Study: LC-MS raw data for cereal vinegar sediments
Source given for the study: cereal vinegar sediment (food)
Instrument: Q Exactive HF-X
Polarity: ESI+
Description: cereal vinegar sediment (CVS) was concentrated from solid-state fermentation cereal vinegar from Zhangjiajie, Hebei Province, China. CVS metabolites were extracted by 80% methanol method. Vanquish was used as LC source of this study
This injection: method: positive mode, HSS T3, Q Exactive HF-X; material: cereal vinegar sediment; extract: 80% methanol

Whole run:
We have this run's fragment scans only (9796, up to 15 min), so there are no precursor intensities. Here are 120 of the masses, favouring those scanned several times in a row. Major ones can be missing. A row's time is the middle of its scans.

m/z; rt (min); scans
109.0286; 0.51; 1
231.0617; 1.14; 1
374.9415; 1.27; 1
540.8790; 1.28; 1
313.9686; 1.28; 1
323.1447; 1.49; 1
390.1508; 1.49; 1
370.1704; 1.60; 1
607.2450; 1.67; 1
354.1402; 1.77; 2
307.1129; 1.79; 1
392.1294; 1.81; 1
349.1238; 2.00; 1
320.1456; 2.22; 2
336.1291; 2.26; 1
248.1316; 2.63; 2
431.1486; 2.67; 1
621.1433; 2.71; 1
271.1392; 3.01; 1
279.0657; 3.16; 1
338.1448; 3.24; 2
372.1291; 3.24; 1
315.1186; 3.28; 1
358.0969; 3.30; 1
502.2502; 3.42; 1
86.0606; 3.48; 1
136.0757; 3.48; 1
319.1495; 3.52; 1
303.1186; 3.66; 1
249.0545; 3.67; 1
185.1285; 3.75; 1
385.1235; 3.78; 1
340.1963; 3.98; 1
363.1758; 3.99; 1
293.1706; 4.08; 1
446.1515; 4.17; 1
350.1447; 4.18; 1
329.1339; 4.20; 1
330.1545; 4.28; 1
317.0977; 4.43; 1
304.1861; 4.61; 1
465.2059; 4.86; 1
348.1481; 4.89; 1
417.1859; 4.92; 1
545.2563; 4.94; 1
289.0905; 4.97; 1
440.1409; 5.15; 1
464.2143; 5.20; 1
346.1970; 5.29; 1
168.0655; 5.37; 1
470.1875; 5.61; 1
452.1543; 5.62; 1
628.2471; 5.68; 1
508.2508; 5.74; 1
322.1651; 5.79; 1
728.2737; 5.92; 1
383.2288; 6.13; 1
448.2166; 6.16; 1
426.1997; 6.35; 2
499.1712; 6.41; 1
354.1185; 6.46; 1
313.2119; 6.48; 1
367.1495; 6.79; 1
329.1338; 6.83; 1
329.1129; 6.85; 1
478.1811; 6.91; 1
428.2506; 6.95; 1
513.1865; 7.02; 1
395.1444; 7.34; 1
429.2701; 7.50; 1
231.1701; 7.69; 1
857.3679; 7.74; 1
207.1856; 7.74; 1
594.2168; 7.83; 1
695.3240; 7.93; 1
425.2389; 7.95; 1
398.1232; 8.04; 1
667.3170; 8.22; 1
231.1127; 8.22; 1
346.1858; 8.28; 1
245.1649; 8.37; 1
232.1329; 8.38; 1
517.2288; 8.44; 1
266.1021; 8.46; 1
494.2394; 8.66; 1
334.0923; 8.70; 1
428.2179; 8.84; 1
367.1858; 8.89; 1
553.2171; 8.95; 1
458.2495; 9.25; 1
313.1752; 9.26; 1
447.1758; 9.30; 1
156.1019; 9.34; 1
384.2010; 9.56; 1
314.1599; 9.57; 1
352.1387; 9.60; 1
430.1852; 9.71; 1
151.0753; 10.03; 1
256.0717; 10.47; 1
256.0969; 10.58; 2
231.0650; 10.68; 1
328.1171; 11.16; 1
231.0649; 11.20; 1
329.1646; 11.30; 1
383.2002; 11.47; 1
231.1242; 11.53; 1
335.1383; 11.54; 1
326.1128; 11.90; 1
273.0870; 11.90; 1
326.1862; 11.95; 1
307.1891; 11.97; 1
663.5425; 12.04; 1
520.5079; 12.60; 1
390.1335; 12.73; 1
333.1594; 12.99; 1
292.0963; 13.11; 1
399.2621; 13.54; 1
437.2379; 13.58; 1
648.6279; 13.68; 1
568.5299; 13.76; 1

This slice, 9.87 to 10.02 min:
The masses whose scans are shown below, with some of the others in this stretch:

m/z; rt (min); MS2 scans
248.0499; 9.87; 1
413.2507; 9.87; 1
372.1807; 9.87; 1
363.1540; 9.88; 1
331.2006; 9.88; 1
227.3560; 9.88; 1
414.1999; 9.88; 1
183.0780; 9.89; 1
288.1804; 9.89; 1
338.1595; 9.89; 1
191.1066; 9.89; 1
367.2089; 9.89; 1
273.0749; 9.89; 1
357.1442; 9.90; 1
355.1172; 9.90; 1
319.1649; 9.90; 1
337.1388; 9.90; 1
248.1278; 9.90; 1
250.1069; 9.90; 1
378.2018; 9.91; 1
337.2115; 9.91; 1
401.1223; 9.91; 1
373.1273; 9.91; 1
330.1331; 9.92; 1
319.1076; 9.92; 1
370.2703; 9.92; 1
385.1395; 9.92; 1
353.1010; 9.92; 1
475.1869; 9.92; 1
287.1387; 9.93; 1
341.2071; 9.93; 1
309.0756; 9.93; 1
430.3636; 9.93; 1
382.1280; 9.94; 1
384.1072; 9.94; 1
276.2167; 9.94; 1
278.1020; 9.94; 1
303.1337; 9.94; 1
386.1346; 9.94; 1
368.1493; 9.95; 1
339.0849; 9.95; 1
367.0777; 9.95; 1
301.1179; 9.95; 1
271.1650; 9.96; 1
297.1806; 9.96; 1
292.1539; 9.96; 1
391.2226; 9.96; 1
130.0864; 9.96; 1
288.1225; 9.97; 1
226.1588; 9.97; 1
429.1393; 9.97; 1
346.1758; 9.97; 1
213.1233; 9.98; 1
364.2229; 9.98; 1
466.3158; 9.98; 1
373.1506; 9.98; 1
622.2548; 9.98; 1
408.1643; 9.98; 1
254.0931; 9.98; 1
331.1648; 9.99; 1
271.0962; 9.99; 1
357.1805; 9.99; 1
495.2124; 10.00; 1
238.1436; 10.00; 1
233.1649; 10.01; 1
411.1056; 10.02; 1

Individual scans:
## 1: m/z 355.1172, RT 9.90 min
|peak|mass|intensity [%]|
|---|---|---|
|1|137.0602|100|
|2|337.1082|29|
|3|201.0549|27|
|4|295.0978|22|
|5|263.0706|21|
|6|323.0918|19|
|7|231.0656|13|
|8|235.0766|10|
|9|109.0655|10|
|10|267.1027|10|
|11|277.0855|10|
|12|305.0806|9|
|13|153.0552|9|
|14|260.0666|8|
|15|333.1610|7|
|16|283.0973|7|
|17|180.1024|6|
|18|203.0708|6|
Ion formula C20H19O6+; adduct and structure open.
Annotated peaks:
- 109.0655 C7H9O+
- 137.0602 C8H9O2+
- 153.0552 C8H9O3+
- 201.0549 C12H9O3+
- 203.0708 C12H11O3+
- 231.0656 C13H11O4+
- 235.0766 C16H11O2+
- 263.0706 C17H11O3+ (loss of C3H8O3)
- 267.1027 C17H15O3+ (loss of C3H4O3)
- 283.0973 C17H15O4+ (loss of C3H4O2)
- 295.0978 C18H15O4+ (loss of C2H4O2)
- 323.0918 C19H15O5+ (loss of CH4O)
- 337.1082 C20H17O5+ (loss of H2O)

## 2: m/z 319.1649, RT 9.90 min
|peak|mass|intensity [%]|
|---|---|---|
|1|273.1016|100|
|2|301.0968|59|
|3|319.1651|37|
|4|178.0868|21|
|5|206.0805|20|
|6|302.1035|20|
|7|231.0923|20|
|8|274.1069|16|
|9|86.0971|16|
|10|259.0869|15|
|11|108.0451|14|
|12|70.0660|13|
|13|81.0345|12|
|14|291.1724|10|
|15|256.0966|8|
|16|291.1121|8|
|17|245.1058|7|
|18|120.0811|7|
Ion formula probably C17H23N2O4+.
Annotated peaks:
- 70.0660 C4H8N+
- 81.0345 C5H5O+
- 86.0971 C5H12N+
- 108.0451 C6H6NO+
- 120.0811 C8H10N+
- 178.0868 C10H12NO2+
- 231.0923 C16H11N2+
- 273.1016 C15H15NO4+•
- 291.1724 C16H23N2O3+ (loss of CO)
- 319.1651 precursor

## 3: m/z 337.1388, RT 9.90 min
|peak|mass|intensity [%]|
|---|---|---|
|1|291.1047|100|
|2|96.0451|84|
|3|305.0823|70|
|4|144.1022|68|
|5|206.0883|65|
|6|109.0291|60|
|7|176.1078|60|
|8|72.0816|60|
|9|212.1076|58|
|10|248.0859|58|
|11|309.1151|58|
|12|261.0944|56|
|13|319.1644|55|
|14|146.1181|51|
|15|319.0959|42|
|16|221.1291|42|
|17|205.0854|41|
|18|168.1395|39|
Fragments with one fitting formula: 168.1395 C10H18NO+, 146.1181 C7H16NO2+, 144.1022 C7H14NO2+, 109.0291 C6H5O2+, 96.0451 C5H6NO+, 72.0816 C4H10N+. Formula: undetermined. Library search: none.

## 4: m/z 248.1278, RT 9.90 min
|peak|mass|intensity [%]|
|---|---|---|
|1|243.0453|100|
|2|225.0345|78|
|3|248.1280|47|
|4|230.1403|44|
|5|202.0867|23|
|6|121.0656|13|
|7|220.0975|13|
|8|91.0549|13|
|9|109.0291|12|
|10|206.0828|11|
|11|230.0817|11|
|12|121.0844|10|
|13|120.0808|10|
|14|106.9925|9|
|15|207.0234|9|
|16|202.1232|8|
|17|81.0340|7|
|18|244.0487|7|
Ion formula probably C14H18NO3+. Some main peaks are unassigned, so the spectrum may be mixed.

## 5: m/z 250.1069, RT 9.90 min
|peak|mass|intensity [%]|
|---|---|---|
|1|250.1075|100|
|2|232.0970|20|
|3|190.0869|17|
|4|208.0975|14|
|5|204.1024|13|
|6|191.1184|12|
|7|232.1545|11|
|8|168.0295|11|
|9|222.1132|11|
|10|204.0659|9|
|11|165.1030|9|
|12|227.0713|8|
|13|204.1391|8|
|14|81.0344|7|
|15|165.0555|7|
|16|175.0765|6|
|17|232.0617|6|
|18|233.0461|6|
Ion formula C13H16NO4+; adduct and structure open.
Annotated peaks:
- 81.0344 C5H5O+
- 165.0555 C9H9O3+ (loss of C4H7NO)
- 168.0295 C7H6NO4+ (loss of C6H10)
- 175.0765 C11H11O2+ (loss of C2H5NO2)
- 190.0869 C11H12NO2+ (loss of C2H4O2)
- 204.0659 C11H10NO3+ (loss of C2H6O)
- 204.1024 C12H14NO2+ (loss of CH2O2)
- 208.0975 C11H14NO3+ (loss of C2H2O)
- 222.1132 C12H16NO3+ (loss of CO)
- 232.0970 C13H14NO3+ (loss of H2O)
- 250.1075 precursor

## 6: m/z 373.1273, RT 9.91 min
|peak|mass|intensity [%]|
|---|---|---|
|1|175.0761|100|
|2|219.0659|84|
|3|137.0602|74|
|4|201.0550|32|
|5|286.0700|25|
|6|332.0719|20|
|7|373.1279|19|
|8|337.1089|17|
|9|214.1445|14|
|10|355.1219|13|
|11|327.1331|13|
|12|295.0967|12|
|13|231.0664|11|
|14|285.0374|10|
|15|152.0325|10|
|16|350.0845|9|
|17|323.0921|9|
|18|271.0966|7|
Ion formula probably C20H21O7+.
Annotated peaks:
- 137.0602 C8H9O2+
- 175.0761 C11H11O2+
- 201.0550 C12H9O3+
- 219.0659 C12H11O4+
- 231.0664 C13H11O4+
- 295.0967 C18H15O4+ (loss of C2H6O3)
- 323.0921 C19H15O5+
- 337.1089 C20H17O5+ (loss of 2 H2O)
- 373.1279 precursor

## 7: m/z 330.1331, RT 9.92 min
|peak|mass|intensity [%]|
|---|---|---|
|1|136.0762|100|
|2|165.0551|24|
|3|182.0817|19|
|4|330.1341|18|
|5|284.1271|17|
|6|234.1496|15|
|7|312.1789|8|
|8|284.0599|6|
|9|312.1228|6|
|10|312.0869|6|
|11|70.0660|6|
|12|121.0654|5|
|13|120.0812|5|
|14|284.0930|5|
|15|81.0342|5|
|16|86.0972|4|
C18H20NO5+; most likely C18H19NO5 as [M+H]+. No structure assigned. Likely class: Carboxylic acids and derivatives.
Annotated peaks:
- 70.0660 C4H8N+
- 81.0342 C5H5O+
- 86.0972 C5H12N+
- 120.0812 C8H10N+
- 121.0654 C8H9O+
- 136.0762 C8H10NO+
- 165.0551 C9H9O3+
- 182.0817 C9H12NO3+
- 284.0930 C16H14NO4+ (loss of C2H6O)
- 330.1341 precursor

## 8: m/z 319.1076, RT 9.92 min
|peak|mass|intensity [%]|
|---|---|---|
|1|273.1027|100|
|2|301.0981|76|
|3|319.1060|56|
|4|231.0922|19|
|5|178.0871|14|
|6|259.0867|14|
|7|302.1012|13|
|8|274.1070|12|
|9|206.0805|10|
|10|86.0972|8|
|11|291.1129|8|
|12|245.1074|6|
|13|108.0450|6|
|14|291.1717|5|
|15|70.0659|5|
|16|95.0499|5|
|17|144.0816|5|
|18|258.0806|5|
Losses from the precursor: H2O to 301.0981, CH2O2 to 273.1027, C2H4O2 to 259.0867. Fragments with one fitting formula: 108.0450 C6H6NO+, 86.0972 C5H12N+, 70.0659 C4H8N+. Tentative formulas, best first: C11H19N4O5S+ 0.08. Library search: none.

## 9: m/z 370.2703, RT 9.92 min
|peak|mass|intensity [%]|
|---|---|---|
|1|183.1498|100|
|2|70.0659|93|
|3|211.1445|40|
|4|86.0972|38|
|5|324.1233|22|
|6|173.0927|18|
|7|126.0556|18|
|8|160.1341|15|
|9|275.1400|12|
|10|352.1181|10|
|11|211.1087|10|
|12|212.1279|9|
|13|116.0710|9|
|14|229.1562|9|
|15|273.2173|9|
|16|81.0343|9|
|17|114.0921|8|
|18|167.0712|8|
C19H36N3O4+; most likely C19H35N3O4 as [M+H]+. No structure assigned.
Annotated peaks:
- 70.0659 C4H8N+
- 81.0343 C5H5O+
- 86.0972 C5H12N+
- 114.0921 C6H12NO+
- 116.0710 C5H10NO2+
- 126.0556 C6H8NO2+
- 160.1341 C8H18NO2+
- 167.0712 C9H11O3+
- 173.0927 C7H13N2O3+
- 183.1498 C10H19N2O+
- 211.1087 C10H15N2O3+
- 211.1445 C11H19N2O2+
- 229.1562 C11H21N2O3+

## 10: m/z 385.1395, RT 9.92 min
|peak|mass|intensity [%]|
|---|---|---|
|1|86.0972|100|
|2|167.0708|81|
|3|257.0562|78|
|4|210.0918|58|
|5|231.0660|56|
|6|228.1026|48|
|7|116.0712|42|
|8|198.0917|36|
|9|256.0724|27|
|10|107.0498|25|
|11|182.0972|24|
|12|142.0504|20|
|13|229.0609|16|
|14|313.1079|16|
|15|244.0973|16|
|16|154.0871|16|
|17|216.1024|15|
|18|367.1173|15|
C20H21N2O6+ fits the precursor's mass; [M+H]+ of C20H20N2O6. Structure not assigned.
Annotated peaks:
- 86.0972 C5H12N+
- 107.0498 C7H7O+
- 116.0712 C5H10NO2+
- 142.0504 C6H8NO3+
- 154.0871 C8H12NO2+
- 167.0708 C9H11O3+
- 182.0972 C13H12N+
- 198.0917 C13H12NO+
- 210.0918 C14H12NO+
- 216.1024 C13H14NO2+
- 228.1026 C14H14NO2+
- 229.0609 C12H9N2O3+
- 231.0660 C13H11O4+
- 244.0973 C14H14NO3+
- 257.0562 C13H9N2O4+
- 313.1079 C18H17O5+ (loss of C2H4N2O)

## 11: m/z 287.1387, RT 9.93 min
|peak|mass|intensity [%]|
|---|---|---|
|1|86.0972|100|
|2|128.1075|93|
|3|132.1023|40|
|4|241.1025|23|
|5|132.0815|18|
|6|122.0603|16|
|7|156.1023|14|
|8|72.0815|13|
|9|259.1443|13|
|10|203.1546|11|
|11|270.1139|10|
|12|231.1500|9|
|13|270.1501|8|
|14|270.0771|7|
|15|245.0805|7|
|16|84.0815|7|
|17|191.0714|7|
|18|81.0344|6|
C16H19N2O3+; most likely C16H18N2O3 as [M+H]+. No structure assigned.
Annotated peaks:
- 72.0815 C4H10N+
- 81.0344 C5H5O+
- 84.0815 C5H10N+
- 86.0972 C5H12N+
- 122.0603 C7H8NO+
- 128.1075 C7H14NO+
- 132.0815 C9H10N+
- 132.1023 C6H14NO2+
- 156.1023 C8H14NO2+
- 191.0714 C11H11O3+ (loss of C5H8N2)
- 203.1546 C13H19N2+ (loss of C3O3)
- 231.1500 C14H19N2O+ (loss of C2O2)
- 259.1443 C15H19N2O2+ (loss of CO)
- 270.1139 C16H16NO3+ (loss of NH3)

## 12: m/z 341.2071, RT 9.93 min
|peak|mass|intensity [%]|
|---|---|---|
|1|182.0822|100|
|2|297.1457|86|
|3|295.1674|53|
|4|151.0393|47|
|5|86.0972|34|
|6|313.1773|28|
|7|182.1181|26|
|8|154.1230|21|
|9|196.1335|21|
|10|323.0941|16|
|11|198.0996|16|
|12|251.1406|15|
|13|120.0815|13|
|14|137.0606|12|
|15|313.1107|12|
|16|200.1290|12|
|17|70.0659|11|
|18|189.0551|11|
C17H29N2O5+; most likely C17H28N2O5 as [M+H]+. No structure assigned.
Annotated peaks:
- 70.0659 C4H8N+
- 86.0972 C5H12N+
- 120.0815 C8H10N+
- 137.0606 C8H9O2+
- 151.0393 C8H7O3+
- 154.1230 C9H16NO+
- 182.0822 C9H12NO3+
- 182.1181 C10H16NO2+
- 196.1335 C11H18NO2+
- 200.1290 C10H18NO3+
- 251.1406 C13H19N2O3+ (loss of C4H10O2)
- 295.1674 C15H23N2O4+ (loss of C2H6O)
- 297.1457 C14H21N2O5+ (loss of C3H8)
- 313.1773 C15H25N2O5+ (loss of C2H4)

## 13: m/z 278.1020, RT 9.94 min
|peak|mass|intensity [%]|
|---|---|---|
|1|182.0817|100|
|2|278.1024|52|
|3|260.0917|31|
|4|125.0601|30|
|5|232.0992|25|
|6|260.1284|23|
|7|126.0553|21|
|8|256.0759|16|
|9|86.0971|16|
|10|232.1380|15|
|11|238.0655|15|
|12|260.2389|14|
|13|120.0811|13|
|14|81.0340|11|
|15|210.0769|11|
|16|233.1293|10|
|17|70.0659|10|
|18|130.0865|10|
Ion formula C14H16NO5+; adduct and structure open.
Annotated peaks:
- 70.0659 C4H8N+
- 81.0340 C5H5O+
- 120.0811 C8H10N+
- 125.0601 C7H9O2+
- 126.0553 C6H8NO2+
- 130.0865 C6H12NO2+
- 182.0817 C9H12NO3+ (loss of C5H4O2)
- 210.0769 C10H12NO4+ (loss of C4H4O)
- 278.1024 precursor

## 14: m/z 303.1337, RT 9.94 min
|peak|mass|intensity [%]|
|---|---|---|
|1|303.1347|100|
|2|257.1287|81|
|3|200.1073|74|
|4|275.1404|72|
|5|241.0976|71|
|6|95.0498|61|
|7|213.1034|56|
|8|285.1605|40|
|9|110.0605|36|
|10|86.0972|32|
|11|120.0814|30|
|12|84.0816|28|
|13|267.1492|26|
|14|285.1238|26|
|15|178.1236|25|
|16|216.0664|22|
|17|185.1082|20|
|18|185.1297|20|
Ion formula C16H19N2O4+; adduct and structure open. Possibly formed in the source.
Annotated peaks:
- 84.0816 C5H10N+
- 86.0972 C5H12N+
- 95.0498 C6H7O+
- 110.0605 C6H8NO+
- 120.0814 C8H10N+
- 178.1236 C11H16NO+
- 185.1082 C12H13N2+
- 200.1073 C13H14NO+
- 213.1034 C13H13N2O+ (loss of C3H6O3)
- 216.0664 C12H10NO3+ (loss of C4H9NO)
- 241.0976 C14H13N2O2+ (loss of C2H6O2)
- 257.1287 C15H17N2O2+ (loss of CH2O2)
- 275.1404 C15H19N2O3+ (loss of CO)
- 285.1238 C16H17N2O3+ (loss of H2O)
- 303.1347 precursor

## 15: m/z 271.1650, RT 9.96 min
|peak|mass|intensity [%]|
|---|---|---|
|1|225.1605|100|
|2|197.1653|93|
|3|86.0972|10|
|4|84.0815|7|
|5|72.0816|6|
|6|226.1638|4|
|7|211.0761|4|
C13H23N2O4+; most likely C13H22N2O4 as [M+H]+. No structure assigned. Likely class: Carboxylic acids and derivatives.
Annotated peaks:
- 72.0816 C4H10N+
- 84.0815 C5H10N+
- 86.0972 C5H12N+
- 197.1653 C11H21N2O+ (loss of C2H2O3)
- 225.1605 C12H21N2O2+ (loss of CH2O2)

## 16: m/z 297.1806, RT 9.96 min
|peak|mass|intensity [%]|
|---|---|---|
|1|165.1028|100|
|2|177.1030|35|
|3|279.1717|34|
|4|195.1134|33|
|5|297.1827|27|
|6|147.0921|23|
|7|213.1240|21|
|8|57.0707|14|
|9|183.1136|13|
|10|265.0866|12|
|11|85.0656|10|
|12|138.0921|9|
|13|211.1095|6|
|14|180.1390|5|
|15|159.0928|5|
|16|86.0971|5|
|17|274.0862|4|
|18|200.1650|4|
Ion formula probably C15H25N2O4+.
Annotated peaks:
- 57.0707 C4H9+
- 85.0656 C5H9O+
- 86.0971 C5H12N+
- 138.0921 C8H12NO+
- 147.0921 C9H11N2+
- 159.0928 C10H11N2+
- 165.1028 C9H13N2O+
- 177.1030 C10H13N2O+
- 180.1390 C11H18NO+
- 183.1136 C9H15N2O2+
- 195.1134 C10H15N2O2+
- 200.1650 C11H22NO2+ (loss of C4H3NO2)
- 211.1095 C10H15N2O3+ (loss of C5H10O)
- 213.1240 C10H17N2O3+ (loss of C5H8O)
- 279.1717 C15H23N2O3+ (loss of H2O)
- 297.1827 precursor

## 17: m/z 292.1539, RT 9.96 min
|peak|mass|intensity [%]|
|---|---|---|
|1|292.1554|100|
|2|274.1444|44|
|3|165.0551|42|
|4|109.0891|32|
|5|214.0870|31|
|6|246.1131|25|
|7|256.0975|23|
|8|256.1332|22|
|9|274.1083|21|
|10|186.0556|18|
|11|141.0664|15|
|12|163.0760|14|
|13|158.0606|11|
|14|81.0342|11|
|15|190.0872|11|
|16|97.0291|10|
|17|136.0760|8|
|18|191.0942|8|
Ion formula C16H22NO4+; adduct and structure open.
Annotated peaks:
- 81.0342 C5H5O+
- 97.0291 C5H5O2+
- 136.0760 C8H10NO+
- 158.0606 C10H8NO+
- 163.0760 C10H11O2+
- 165.0551 C9H9O3+
- 190.0872 C11H12NO2+
- 191.0942 C11H13NO2+•
- 214.0870 C13H12NO2+
- 246.1131 C14H16NO3+ (loss of C2H6O)
- 274.1444 C16H20NO3+ (loss of H2O)
- 292.1554 precursor

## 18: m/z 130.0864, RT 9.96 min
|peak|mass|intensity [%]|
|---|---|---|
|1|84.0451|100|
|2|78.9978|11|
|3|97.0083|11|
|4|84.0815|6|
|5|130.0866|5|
Ion formula C6H12NO2+; adduct and structure open.
Annotated peaks:
- 84.0451 C4H6NO+ (loss of C2H6O)
- 84.0815 C5H10N+ (loss of CH2O2)
- 130.0866 precursor

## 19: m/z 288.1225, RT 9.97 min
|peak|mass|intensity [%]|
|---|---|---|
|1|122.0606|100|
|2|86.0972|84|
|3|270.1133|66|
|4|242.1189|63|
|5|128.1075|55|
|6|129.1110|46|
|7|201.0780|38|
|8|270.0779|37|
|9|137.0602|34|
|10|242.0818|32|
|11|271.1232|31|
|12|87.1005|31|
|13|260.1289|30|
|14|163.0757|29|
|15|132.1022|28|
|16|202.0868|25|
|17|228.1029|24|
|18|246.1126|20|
C16H18NO4+; most likely C16H17NO4 as [M+H]+. No structure assigned.
Annotated peaks:
- 86.0972 C5H12N+
- 122.0606 C7H8NO+
- 137.0602 C8H9O2+
- 163.0757 C10H11O2+
- 202.0868 C12H12NO2+ (loss of C4H6O2)
- 228.1029 C14H14NO2+ (loss of C2H4O2)
- 242.0818 C14H12NO3+ (loss of C2H6O)
- 242.1189 C15H16NO2+ (loss of CH2O2)
- 246.1126 C14H16NO3+ (loss of C2H2O)
- 260.1289 C15H18NO3+ (loss of CO)
- 270.1133 C16H16NO3+ (loss of H2O)

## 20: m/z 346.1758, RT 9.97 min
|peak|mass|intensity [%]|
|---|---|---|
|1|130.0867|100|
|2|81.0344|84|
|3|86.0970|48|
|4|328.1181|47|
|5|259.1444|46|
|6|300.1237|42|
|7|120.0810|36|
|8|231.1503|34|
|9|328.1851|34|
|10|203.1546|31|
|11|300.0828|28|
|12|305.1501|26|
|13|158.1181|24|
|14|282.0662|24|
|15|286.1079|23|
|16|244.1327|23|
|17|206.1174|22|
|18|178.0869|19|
Ion formula probably C18H24N3O4+.
Annotated peaks:
- 81.0344 C5H5O+
- 86.0970 C5H12N+
- 120.0810 C8H10N+
- 130.0867 C6H12NO2+
- 158.1181 C8H16NO2+
- 178.0869 C10H12NO2+
- 203.1546 C13H19N2+
- 231.1503 C14H19N2O+
- 259.1444 C15H19N2O2+ (loss of C3H5NO2)
- 286.1079 C16H16NO4+ (loss of C2H8N2)
- 300.1237 C17H18NO4+ (loss of CH6N2)
- 305.1501 C16H21N2O4+ (loss of C2H3N)

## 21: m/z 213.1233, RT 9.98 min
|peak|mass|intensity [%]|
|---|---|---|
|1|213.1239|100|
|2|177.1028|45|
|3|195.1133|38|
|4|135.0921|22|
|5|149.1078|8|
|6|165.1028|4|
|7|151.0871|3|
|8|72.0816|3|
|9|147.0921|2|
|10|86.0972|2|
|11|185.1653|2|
Ion formula C10H17N2O3+; adduct and structure open. Likely class: Diazines.
Annotated peaks:
- 72.0816 C4H10N+
- 86.0972 C5H12N+
- 135.0921 C8H11N2+ (loss of C2H6O3)
- 147.0921 C9H11N2+
- 149.1078 C9H13N2+ (loss of CH2O2 + H2O)
- 151.0871 C8H11N2O+ (loss of C2H6O2)
- 165.1028 C9H13N2O+ (loss of CH4O2)
- 177.1028 C10H13N2O+ (loss of 2 H2O)
- 195.1133 C10H15N2O2+ (loss of H2O)
- 213.1239 precursor

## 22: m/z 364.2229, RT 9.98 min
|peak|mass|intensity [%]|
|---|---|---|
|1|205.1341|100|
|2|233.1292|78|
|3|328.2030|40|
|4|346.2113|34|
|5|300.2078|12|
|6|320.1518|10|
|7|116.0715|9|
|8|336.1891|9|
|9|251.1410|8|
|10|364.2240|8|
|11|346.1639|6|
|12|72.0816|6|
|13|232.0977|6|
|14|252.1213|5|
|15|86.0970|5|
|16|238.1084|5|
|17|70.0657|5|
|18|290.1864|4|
C19H30N3O4+; most likely C19H29N3O4 as [M+H]+. No structure assigned.
Annotated peaks:
- 70.0657 C4H8N+
- 72.0816 C4H10N+
- 86.0970 C5H12N+
- 116.0715 C5H10NO2+
- 205.1341 C12H17N2O+
- 232.0977 C13H14NO3+
- 233.1292 C13H17N2O2+
- 238.1084 C12H16NO4+
- 251.1410 C13H19N2O3+
- 300.2078 C18H26N3O+ (loss of CH2O2 + H2O)
- 328.2030 C19H26N3O2+ (loss of 2 H2O)
- 364.2240 precursor

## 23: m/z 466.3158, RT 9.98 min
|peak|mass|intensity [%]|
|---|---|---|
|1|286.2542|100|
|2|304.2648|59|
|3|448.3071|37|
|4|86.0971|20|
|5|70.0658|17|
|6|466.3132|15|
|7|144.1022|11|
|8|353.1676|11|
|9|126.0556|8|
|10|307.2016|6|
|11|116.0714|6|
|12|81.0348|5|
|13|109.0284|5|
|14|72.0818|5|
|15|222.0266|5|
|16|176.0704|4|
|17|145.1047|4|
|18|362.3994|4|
Ion formula C26H44NO6+; adduct and structure open.
Annotated peaks:
- 70.0658 C4H8N+
- 72.0818 C4H10N+
- 81.0348 C5H5O+
- 86.0971 C5H12N+
- 109.0284 C6H5O2+
- 116.0714 C5H10NO2+
- 126.0556 C6H8NO2+
- 144.1022 C7H14NO2+
- 286.2542 C20H32N+
- 304.2648 C20H34NO+
- 448.3071 C26H42NO5+ (loss of H2O)
- 466.3132 precursor

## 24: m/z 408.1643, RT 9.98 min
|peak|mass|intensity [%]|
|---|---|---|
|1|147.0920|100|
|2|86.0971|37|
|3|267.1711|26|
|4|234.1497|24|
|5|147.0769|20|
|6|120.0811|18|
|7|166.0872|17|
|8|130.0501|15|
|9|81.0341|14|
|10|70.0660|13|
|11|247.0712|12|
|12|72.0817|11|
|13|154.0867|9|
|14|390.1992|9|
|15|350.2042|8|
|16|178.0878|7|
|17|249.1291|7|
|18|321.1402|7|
Fragments with one fitting formula: 166.0872 C9H12NO2+, 154.0867 C8H12NO2+, 147.0920 C9H11N2+, 147.0769 C5H11N2O3+, 130.0501 C5H8NO3+, 120.0811 C8H10N+, 86.0971 C5H12N+, 81.0341 C5H5O+, 72.0817 C4H10N+, 70.0660 C4H8N+. Formula: undetermined. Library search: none.

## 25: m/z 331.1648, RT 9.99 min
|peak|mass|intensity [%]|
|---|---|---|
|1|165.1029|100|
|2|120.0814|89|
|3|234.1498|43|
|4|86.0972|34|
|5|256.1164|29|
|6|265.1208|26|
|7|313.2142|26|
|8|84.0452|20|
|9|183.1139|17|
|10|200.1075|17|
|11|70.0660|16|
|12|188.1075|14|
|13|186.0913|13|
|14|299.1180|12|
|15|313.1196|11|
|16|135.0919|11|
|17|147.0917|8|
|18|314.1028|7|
C18H23N2O4+; most likely C18H22N2O4 as [M+H]+. No structure assigned.
Annotated peaks:
- 70.0660 C4H8N+
- 84.0452 C4H6NO+
- 86.0972 C5H12N+
- 120.0814 C8H10N+
- 135.0919 C8H11N2+
- 147.0917 C9H11N2+
- 165.1029 C9H13N2O+
- 183.1139 C9H15N2O2+
- 186.0913 C12H12NO+
- 188.1075 C12H14NO+
- 200.1075 C13H14NO+
- 234.1498 C14H20NO2+ (loss of C4H3NO2)

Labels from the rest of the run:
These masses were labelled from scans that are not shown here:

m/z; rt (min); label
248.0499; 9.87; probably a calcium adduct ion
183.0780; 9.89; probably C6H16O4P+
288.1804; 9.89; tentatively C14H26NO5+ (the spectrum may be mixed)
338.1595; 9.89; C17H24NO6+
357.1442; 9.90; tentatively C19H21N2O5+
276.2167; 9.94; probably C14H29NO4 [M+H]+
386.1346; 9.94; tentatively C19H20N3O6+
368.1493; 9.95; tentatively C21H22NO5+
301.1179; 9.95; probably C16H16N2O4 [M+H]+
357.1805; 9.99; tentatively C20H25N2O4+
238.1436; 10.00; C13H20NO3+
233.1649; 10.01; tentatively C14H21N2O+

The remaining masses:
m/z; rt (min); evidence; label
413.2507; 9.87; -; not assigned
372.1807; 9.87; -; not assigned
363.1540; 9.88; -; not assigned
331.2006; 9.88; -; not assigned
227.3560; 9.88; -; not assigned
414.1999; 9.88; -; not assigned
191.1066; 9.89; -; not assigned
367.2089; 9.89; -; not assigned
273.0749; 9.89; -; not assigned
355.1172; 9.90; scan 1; C20H19O6+
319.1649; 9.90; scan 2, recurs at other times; tentatively C17H23N2O4+ (perhaps background, or a peak's tail)
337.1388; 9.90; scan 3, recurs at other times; not assigned (perhaps background, or a peak's tail)
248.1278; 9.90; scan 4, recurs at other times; tentatively C14H18NO3+ (the spectrum may be mixed) (perhaps background, or a peak's tail)
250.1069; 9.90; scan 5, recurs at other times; C13H16NO4+ (perhaps background, or a peak's tail)
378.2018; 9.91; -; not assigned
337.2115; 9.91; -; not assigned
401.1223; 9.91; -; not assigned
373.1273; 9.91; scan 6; tentatively C20H21O7+
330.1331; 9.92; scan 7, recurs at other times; probably C18H19NO5 [M+H]+ (perhaps background, or a peak's tail)
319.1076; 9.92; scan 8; not assigned
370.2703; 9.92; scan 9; probably C19H35N3O4 [M+H]+
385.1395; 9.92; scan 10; probably C20H20N2O6 [M+H]+
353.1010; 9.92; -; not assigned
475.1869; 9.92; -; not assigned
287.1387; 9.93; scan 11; probably C16H18N2O3 [M+H]+
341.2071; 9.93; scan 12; probably C17H28N2O5 [M+H]+
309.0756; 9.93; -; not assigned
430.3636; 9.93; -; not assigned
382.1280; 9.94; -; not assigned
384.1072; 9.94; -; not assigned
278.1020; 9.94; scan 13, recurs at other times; C14H16NO5+ (perhaps background, or a peak's tail)
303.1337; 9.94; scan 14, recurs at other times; C16H19N2O4+ (perhaps background, or a peak's tail)
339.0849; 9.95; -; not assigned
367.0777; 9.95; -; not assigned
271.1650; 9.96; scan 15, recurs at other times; probably C13H22N2O4 [M+H]+ (perhaps background, or a peak's tail)
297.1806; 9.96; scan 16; tentatively C15H25N2O4+
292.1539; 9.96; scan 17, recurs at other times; C16H22NO4+ (perhaps background, or a peak's tail)
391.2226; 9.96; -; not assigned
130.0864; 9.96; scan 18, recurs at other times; C6H12NO2+ (perhaps background, or a peak's tail)
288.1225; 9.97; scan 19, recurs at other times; probably C16H17NO4 [M+H]+ (perhaps background, or a peak's tail)
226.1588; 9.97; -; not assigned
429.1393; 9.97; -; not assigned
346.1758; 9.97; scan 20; tentatively C18H24N3O4+
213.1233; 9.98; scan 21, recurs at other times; C10H17N2O3+ (perhaps background, or a peak's tail)
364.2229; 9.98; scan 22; probably C19H29N3O4 [M+H]+
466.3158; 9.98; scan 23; C26H44NO6+
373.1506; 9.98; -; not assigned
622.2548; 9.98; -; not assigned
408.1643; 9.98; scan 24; not assigned
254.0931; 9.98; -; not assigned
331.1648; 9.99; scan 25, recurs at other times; probably C18H22N2O4 [M+H]+ (perhaps background, or a peak's tail)
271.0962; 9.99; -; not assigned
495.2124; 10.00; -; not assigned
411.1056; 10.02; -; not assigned